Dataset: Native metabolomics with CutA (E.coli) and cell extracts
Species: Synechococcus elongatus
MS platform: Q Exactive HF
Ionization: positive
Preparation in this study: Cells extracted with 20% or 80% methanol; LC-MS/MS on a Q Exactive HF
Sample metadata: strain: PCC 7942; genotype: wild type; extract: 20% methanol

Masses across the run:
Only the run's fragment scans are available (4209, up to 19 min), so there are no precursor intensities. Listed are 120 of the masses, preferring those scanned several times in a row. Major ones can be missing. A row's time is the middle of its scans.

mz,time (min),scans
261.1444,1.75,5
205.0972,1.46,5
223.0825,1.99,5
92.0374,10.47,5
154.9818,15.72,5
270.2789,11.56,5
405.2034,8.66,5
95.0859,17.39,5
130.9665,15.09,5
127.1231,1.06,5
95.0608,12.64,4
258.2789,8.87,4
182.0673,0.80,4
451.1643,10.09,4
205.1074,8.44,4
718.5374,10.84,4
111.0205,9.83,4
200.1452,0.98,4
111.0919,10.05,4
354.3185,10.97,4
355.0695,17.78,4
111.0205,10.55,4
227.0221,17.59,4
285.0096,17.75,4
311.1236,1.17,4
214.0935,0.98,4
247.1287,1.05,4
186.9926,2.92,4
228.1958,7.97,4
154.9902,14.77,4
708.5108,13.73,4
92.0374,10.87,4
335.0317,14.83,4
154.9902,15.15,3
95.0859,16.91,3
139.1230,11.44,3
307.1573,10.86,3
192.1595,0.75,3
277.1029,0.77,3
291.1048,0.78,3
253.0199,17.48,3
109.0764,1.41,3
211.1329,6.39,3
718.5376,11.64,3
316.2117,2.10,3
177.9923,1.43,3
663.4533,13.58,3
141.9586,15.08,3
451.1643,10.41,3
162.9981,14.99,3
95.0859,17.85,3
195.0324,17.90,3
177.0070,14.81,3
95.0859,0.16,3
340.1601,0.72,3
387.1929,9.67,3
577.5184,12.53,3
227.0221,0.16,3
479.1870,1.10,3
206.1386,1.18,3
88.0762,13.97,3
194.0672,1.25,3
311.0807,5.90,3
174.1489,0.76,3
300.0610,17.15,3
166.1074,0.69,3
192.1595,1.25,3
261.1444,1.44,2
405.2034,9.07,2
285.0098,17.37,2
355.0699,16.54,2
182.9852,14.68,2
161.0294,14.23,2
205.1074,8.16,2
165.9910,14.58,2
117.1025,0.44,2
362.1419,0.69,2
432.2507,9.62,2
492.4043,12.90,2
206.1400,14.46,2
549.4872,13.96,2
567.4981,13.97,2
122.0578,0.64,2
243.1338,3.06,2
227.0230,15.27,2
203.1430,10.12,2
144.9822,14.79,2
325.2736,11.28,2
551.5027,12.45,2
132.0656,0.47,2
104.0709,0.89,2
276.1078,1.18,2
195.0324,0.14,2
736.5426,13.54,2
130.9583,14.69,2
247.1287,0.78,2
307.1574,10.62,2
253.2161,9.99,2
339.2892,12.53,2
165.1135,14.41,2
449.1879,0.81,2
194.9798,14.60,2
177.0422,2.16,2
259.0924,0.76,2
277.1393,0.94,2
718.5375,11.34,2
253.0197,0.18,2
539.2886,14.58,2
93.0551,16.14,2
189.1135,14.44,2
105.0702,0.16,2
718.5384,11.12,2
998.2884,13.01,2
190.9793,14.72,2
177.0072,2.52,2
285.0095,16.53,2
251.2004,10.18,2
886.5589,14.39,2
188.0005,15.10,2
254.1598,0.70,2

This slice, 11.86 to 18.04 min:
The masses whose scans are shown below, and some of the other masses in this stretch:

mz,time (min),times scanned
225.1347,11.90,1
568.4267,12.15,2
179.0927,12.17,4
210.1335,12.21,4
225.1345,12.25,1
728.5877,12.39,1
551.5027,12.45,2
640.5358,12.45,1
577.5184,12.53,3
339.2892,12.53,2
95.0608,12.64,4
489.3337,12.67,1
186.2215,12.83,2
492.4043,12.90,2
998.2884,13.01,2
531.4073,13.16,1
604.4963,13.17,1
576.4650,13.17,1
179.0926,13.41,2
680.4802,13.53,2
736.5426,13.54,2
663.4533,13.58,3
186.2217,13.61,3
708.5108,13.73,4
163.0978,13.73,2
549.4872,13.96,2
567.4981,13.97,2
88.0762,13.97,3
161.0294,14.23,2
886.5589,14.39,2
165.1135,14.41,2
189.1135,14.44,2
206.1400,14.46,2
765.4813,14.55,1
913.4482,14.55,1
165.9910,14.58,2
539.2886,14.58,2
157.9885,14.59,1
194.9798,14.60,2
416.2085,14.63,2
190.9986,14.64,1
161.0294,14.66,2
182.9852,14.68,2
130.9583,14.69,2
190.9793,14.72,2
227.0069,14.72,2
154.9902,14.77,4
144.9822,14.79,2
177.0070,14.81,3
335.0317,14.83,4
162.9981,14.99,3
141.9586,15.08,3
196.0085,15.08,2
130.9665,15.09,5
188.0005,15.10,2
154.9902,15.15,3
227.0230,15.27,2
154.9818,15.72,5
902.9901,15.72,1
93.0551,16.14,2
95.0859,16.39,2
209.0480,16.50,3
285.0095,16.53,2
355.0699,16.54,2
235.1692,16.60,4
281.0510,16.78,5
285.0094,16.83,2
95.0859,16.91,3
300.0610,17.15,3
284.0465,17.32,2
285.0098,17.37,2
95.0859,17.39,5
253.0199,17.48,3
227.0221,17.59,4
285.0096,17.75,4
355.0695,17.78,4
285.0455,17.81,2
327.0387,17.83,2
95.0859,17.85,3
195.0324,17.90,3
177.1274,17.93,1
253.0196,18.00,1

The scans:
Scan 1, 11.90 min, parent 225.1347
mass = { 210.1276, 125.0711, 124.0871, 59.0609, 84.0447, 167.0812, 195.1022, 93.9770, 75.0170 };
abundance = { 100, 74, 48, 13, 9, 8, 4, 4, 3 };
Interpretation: Ion formula C10H17N4O2+; adduct and structure open. Another ion of the same compound would help confirm this.
Annotated peaks:
  167.0812 C8H11N2O2+ loss of C2H6N2
  125.0711 C6H9N2O+
  124.0871 C6H10N3+
  84.0447 C4H6NO+
  59.0609 C2H7N2+

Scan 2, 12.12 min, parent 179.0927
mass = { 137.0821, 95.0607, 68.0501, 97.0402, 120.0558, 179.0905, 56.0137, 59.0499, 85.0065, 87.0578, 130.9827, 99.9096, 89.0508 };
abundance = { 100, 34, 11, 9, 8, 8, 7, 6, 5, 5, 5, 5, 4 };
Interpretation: C8H11N4O+; most likely C8H10N4O as [M+H]+. No structure assigned.
Annotated peaks:
  137.0821 C6H9N4+ loss of C2H2O
  120.0558 C6H6N3+ loss of C2H5NO
  97.0402 C4H5N2O+ loss of C4H6N2
  95.0607 C5H7N2+ loss of C3H4N2O
  68.0501 C4H6N+
  59.0499 C3H7O+
  56.0137 C2H2NO+

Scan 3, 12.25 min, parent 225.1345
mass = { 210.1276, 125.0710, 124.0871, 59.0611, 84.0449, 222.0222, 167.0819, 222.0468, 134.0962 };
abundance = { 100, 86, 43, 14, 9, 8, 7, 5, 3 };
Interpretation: Ion formula C10H17N4O2+; adduct and structure open. Another ion of the same compound would help confirm this.
Annotated peaks:
  167.0819 C8H11N2O2+ loss of C2H6N2
  125.0710 C6H9N2O+
  124.0871 C6H10N3+
  84.0449 C4H6NO+
  59.0611 C2H7N2+

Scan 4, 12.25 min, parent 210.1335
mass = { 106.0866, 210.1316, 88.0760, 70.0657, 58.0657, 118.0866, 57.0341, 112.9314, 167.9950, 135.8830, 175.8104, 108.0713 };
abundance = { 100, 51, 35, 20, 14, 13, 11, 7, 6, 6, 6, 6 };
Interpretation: Fragments with one fitting formula: 118.0866 C5H12NO2+, 106.0866 C4H12NO2+, 88.0760 C4H10NO+, 70.0657 C4H8N+, 58.0657 C3H8N+. Tentative formulas, best first: C8H20NO5+ 0.84. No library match.

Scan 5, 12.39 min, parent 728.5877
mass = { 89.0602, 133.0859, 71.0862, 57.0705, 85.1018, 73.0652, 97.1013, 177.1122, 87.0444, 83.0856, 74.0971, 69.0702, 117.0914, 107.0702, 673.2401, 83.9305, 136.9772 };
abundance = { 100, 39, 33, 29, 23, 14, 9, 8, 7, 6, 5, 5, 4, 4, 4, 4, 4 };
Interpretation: Tentatively CCCCCCCCCCCCCCCCCCOCCOCCOCCOCCOCCOCCOCCOCCOCCOCCO or a related isomer (C38H78O11, [M+NH4]+).
Annotated peaks:
  117.0914 C6H13O2+
  107.0702 C4H11O3+
  97.1013 C7H13+
  87.0444 C4H7O2+
  85.1018 C6H13+
  83.0856 C6H11+
  73.0652 C4H9O+
  71.0862 C5H11+
  69.0702 C5H9+
  57.0705 C4H9+

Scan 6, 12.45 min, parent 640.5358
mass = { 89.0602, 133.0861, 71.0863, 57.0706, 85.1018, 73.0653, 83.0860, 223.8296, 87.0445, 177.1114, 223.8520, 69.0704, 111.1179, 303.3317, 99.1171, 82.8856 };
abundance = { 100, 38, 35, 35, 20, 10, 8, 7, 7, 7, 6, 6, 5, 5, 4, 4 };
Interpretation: Tentatively CCCCCCCCCCCCCCCCCCOCCOCCOCCOCCOCCOCCOCCOCCO or a related isomer (C34H70O9, [M+NH4]+).
Annotated peaks:
  111.1179 C8H15+
  99.1171 C7H15+
  87.0445 C4H7O2+
  85.1018 C6H13+
  83.0860 C6H11+
  73.0653 C4H9O+
  71.0863 C5H11+
  69.0704 C5H9+
  57.0706 C4H9+

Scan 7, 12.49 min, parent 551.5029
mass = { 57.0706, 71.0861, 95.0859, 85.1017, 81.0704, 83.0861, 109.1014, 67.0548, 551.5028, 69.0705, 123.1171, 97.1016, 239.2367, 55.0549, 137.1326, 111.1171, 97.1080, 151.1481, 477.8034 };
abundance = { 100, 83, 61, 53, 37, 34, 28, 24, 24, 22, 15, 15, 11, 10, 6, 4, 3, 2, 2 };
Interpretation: Tentative composition C35H67O4+.
Annotated peaks:
  551.5028 C35H67O4+ precursor
  239.2367 C16H31O+
  137.1326 C10H17+
  123.1171 C9H15+
  111.1171 C8H15+
  109.1014 C8H13+
  97.1016 C7H13+
  95.0859 C7H11+
  85.1017 C6H13+
  83.0861 C6H11+
  81.0704 C6H9+
  71.0861 C5H11+
  69.0705 C5H9+
  67.0548 C5H7+
  57.0706 C4H9+
  55.0549 C4H7+

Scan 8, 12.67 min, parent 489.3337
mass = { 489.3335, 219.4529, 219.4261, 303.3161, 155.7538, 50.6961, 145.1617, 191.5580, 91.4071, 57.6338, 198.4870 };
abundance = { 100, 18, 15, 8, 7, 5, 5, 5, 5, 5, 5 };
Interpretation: Ion formula C31H46NaO3+; adduct and structure open. Another ion of the same compound would help confirm this.

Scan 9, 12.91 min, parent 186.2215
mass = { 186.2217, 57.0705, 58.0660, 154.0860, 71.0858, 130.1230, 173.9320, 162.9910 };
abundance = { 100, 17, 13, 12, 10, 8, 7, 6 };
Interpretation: Ion formula C12H28N+; adduct and structure open. This scan alone may not settle the call.
Annotated peaks:
  186.2217 C12H28N+ precursor
  71.0858 C5H11+
  58.0660 C3H8N+
  57.0705 C4H9+

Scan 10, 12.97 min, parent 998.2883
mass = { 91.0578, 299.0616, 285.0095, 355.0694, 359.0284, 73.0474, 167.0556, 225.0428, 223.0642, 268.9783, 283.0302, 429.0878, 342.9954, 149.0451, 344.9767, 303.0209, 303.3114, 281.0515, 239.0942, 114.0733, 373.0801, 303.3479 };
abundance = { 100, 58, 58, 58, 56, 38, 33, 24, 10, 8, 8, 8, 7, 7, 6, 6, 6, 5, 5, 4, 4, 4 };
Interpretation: Likely siloxane background ion.

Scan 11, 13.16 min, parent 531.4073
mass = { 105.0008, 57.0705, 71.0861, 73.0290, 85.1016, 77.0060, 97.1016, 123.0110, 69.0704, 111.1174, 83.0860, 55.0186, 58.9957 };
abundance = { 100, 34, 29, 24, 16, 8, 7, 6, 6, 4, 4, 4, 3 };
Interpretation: [M+H]+ of C30H58O5S; probably CCCCCCCCCCCCOC(=O)CCSCCC(=O)OCCCCCCC(O)CCCCC or a near isomer.
Annotated peaks:
  123.0110 C3H7O3S+
  105.0008 C3H5O2S+
  97.1016 C7H13+
  85.1016 C6H13+
  77.0060 C2H5OS+
  73.0290 C3H5O2+
  71.0861 C5H11+
  69.0704 C5H9+
  57.0705 C4H9+

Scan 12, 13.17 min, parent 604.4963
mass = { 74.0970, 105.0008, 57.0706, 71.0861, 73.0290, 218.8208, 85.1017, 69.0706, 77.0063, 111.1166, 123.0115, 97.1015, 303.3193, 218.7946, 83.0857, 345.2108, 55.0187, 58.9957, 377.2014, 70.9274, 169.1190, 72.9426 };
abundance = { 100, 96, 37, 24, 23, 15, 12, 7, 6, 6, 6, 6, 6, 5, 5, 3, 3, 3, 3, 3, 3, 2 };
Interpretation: Tentative composition C34H70NO5S+.
Annotated peaks:
  123.0115 C3H7O3S+
  111.1166 C8H15+
  105.0008 C3H5O2S+
  97.1015 C7H13+
  85.1017 C6H13+
  83.0857 C6H11+
  77.0063 C2H5OS+
  73.0290 C3H5O2+
  71.0861 C5H11+
  69.0706 C5H9+
  57.0706 C4H9+

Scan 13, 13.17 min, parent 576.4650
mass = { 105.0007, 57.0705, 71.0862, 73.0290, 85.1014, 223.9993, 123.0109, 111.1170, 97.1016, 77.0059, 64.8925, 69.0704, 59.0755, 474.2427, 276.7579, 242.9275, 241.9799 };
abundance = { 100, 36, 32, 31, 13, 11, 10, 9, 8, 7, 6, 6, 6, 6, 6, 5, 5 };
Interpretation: C32H66NO5S+; most likely C32H62O5S as [M+NH4]+. No structure assigned.
Structure candidates for C32H62O5S [M+NH4]+, most likely first:
  CCCCCCCCCCCCCCOC(=O)CCS(=O)CCC(=O)OCCCCCCCCCCCC (in silico), p=0.20
  not listed, p=0.80
Annotated peaks:
  123.0109 C3H7O3S+
  111.1170 C8H15+
  105.0007 C3H5O2S+
  97.1016 C7H13+
  85.1014 C6H13+
  77.0059 C2H5OS+
  73.0290 C3H5O2+
  71.0862 C5H11+
  69.0704 C5H9+
  57.0705 C4H9+

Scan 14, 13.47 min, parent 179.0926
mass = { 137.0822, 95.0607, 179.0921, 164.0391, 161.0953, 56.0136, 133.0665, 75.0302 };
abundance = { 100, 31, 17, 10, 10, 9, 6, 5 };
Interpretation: C8H11N4O+; most likely C8H10N4O as [M+H]+. No structure assigned.
Annotated peaks:
  179.0921 C8H11N4O+ precursor
  137.0822 C6H9N4+ loss of C2H2O
  95.0607 C5H7N2+ loss of C3H4N2O
  56.0136 C2H2NO+

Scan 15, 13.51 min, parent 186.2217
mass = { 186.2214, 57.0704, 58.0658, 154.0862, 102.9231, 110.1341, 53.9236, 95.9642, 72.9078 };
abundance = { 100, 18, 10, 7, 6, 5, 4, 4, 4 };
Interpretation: Ion formula C12H28N+; adduct and structure open.

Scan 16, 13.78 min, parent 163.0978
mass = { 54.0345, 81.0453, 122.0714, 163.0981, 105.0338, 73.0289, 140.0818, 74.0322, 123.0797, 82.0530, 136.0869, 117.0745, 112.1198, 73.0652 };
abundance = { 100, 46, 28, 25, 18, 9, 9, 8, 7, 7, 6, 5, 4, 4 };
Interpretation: C8H11N4+; most likely C8H10N4 as [M+H]+. No structure assigned.
Annotated peaks:
  163.0981 C8H11N4+ precursor
  136.0869 C7H10N3+ loss of HCN
  122.0714 C6H8N3+ loss of C2H3N
  81.0453 C4H5N2+ loss of C4H6N2
  54.0345 C3H4N+

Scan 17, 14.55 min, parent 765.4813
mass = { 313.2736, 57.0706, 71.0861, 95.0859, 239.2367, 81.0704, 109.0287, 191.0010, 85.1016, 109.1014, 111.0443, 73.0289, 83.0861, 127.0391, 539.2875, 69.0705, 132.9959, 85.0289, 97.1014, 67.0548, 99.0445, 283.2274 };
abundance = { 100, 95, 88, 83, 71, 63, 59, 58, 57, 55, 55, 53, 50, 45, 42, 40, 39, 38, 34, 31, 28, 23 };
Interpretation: Fragments with one fitting formula: 127.0391 C6H7O3+, 111.0443 C6H7O2+, 109.1014 C8H13+, 109.0287 C6H5O2+, 99.0445 C5H7O2+, 97.1014 C7H13+, 95.0859 C7H11+, 85.1016 C6H13+, 85.0289 C4H5O2+, 83.0861 C6H11+, 81.0704 C6H9+, 73.0289 C3H5O2+. No formula scored well. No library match.

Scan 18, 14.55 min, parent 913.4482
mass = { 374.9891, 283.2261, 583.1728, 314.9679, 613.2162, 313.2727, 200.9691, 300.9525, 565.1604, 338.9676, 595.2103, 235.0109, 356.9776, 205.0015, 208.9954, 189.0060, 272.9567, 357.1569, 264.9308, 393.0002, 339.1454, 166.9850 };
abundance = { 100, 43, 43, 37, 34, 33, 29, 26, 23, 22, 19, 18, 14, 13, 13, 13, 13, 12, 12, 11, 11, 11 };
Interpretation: No formula scored well. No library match.

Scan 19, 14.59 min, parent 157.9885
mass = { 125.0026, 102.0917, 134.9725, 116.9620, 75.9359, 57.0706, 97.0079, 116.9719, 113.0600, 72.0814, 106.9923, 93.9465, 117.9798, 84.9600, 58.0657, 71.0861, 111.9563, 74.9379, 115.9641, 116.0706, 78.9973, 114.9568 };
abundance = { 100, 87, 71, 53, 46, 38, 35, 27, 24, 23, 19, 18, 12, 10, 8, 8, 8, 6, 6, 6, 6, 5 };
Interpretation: Likely calcium adduct ion: CaC5H5NONa+.

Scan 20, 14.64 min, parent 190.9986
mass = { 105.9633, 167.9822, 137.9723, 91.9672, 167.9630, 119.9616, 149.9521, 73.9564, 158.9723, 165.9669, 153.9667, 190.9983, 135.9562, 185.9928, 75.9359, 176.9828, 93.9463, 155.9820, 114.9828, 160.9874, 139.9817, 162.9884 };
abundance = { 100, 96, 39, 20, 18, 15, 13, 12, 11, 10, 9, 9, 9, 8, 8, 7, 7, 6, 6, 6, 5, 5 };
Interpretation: Likely inorganic or metal-containing ion.

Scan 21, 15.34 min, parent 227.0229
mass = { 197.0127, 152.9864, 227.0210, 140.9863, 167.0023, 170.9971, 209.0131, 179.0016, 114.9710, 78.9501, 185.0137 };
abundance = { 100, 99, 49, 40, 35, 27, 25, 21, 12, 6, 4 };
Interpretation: Likely metal adduct ion.

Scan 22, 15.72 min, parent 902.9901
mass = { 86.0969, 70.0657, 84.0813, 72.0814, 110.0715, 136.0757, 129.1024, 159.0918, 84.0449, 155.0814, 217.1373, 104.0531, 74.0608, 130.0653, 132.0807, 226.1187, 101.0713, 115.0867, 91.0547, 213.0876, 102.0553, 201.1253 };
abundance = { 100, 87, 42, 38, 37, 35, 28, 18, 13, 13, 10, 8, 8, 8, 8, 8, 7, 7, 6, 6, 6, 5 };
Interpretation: Fragments with one fitting formula: 159.0918 C10H11N2+, 155.0814 C7H11N2O2+, 136.0757 C8H10NO+, 132.0807 C9H10N+, 130.0653 C9H8N+, 129.1024 C6H13N2O+, 115.0867 C5H11N2O+, 110.0715 C5H8N3+, 102.0553 C4H8NO2+, 101.0713 C4H9N2O+, 91.0547 C7H7+, 86.0969 C5H12N+, 84.0813 C5H10N+, 84.0449 C4H6NO+. No formula scored well. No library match.

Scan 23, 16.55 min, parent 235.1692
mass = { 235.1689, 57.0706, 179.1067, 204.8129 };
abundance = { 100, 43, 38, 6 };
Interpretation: [M+H]+ of C15H22O2; probably 3,5-Ditert-butyl-4-hydroxybenzaldehyde, CC(C)(C)c1cc(C=O)cc(C(C)(C)C)c1O or a near isomer.
Structure candidates for C15H22O2 [M+H]+, most likely first:
  3,5-Ditert-butyl-4-hydroxybenzaldehyde, CC(C)(C)c1cc(C=O)cc(C(C)(C)C)c1O, p=0.44
  3,5-Di-tert-butylsalicylaldehyde, CC(C)(C)c1cc(C=O)c(O)c(C(C)(C)C)c1, p=0.11
  not listed, p=0.45
Annotated peaks:
  235.1689 C15H23O2+ precursor
  179.1067 C11H15O2+ loss of C4H8
  57.0706 C4H9+

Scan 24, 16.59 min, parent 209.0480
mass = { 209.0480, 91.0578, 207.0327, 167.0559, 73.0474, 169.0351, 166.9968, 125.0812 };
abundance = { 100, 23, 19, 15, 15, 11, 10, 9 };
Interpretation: Likely siloxane background ion.

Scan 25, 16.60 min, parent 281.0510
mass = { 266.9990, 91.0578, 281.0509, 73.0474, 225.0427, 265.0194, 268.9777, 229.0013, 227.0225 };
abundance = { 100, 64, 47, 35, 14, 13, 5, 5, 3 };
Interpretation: Likely siloxane background ion.

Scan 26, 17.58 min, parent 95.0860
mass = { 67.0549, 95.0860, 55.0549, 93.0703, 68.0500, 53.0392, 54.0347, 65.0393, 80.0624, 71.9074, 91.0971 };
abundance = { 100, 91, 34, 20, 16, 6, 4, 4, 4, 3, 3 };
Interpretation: Precursor loses C2H4 to 67.0549. Fragments with one fitting formula: 93.0703 C7H9+. No formula scored well. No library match.

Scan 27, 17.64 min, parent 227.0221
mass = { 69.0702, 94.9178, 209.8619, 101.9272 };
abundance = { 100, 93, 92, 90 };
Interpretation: Likely inorganic or metal-containing ion.

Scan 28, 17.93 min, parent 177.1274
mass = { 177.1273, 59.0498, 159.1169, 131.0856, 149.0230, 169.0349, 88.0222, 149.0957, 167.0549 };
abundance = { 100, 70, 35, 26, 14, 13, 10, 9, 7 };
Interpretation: C12H17O+; most likely C12H16O as [M+H]+. No structure assigned.
Annotated peaks:
  177.1273 C12H17O+ precursor
  159.1169 C12H15+ loss of H2O
  149.0957 C10H13O+ loss of C2H4
  131.0856 C10H11+ loss of C2H6O
  59.0498 C3H7O+

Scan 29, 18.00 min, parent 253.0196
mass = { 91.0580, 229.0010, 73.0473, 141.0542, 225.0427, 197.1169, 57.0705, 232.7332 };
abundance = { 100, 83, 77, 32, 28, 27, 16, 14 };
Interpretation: Likely iron adduct ion: FeC7H17O4S+.

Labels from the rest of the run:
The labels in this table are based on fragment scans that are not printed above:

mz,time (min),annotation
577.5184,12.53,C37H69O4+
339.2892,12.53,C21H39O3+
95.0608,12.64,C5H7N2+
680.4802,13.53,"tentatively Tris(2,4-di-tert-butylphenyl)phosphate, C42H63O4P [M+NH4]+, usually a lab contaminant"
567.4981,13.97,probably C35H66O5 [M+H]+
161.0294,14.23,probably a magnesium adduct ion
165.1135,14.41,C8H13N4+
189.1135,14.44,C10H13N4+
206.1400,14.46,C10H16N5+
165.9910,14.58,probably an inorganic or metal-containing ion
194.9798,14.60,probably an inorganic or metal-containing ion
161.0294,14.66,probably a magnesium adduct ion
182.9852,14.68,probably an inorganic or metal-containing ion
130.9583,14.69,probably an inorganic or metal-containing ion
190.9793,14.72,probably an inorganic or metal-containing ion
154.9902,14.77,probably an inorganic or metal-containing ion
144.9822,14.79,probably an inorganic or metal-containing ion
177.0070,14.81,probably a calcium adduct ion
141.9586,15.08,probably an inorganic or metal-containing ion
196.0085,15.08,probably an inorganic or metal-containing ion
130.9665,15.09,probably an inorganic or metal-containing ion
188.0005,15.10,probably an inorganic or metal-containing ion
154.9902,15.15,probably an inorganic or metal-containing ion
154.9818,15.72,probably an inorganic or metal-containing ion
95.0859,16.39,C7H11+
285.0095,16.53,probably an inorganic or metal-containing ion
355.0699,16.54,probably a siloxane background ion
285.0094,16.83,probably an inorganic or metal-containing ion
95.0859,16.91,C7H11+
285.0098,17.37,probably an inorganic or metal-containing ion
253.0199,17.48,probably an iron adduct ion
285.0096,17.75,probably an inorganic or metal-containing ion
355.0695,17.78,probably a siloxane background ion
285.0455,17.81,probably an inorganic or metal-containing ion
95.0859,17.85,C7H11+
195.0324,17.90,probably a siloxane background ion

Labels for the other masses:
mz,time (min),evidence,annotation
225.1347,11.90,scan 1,probably C10H17N4O2+
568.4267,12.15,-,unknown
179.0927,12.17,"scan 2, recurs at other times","probably C8H10N4O [M+H]+ (perhaps background, or a peak's tail)"
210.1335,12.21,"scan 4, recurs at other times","unknown (perhaps background, or a peak's tail)"
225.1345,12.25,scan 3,probably C10H17N4O2+
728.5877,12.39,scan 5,"tentatively CCCCCCCCCCCCCCCCCCOCCOCCOCCOCCOCCOCCOCCOCCOCCOCCO or an isomer, C38H78O11 [M+NH4]+, usually a lab contaminant"
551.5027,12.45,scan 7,tentatively C35H67O4+
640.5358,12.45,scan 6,"tentatively CCCCCCCCCCCCCCCCCCOCCOCCOCCOCCOCCOCCOCCOCCO or an isomer, C34H70O9 [M+NH4]+, usually a lab contaminant"
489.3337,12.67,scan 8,probably C31H46NaO3+
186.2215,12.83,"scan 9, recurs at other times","probably C12H28N+ (perhaps background, or a peak's tail)"
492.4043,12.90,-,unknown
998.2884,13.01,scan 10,probably a siloxane background ion
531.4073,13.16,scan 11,"likely CCCCCCCCCCCCOC(=O)CCSCCC(=O)OCCCCCCC(O)CCCCC or an isomer, C30H58O5S [M+H]+, usually a lab contaminant"
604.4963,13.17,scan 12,tentatively C34H70NO5S+
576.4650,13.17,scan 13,probably C32H62O5S [M+NH4]+
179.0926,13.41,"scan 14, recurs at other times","probably C8H10N4O [M+H]+ (perhaps background, or a peak's tail)"
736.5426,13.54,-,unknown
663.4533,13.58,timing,"probably [M+H]+ of the molecule that gives 680.4802 (tentatively Tris(2,4-di-tert-butylphenyl)phosphate), usually a lab contaminant"
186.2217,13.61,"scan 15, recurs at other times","probably C12H28N+ (perhaps background, or a peak's tail)"
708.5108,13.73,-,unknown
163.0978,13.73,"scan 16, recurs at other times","probably C8H10N4 [M+H]+ (perhaps background, or a peak's tail)"
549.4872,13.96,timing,probably [M+H-H2O]+ of the molecule that gives 567.4981 (C35H66O5)
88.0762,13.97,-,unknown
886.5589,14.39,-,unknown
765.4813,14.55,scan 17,unknown
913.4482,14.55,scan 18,unknown
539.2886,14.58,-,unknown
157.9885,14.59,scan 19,probably a calcium adduct ion
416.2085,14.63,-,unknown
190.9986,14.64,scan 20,probably an inorganic or metal-containing ion
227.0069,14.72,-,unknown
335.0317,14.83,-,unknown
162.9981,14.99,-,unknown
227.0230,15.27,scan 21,probably a metal adduct ion
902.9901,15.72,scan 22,unknown
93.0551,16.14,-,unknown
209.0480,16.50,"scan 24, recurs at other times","probably a siloxane background ion (perhaps background, or a peak's tail)"
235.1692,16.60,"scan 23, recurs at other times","likely 3,5-Ditert-butyl-4-hydroxybenzaldehyde or an isomer, C15H22O2 [M+H]+, usually a lab contaminant (perhaps background, or a peak's tail)"
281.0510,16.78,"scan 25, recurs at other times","probably a siloxane background ion (perhaps background, or a peak's tail)"
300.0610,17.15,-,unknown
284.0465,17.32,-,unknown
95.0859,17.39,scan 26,unknown
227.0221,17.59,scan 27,probably an inorganic or metal-containing ion
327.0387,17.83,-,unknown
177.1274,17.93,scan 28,probably C12H16O [M+H]+
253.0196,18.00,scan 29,probably an iron adduct ion

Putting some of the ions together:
- At 13.53 min, 2 masses probably come from one molecule, tentatively Tris(2,4-di-tert-butylphenyl)phosphate (C42H63O4P), usually a lab contaminant: 680.4802 [M+NH4]+ and 663.4533 [M+H]+.
- At 13.97 min, 2 masses probably come from one molecule, C35H66O5: 567.4981 [M+H]+ and 549.4872 [M+H-H2O]+.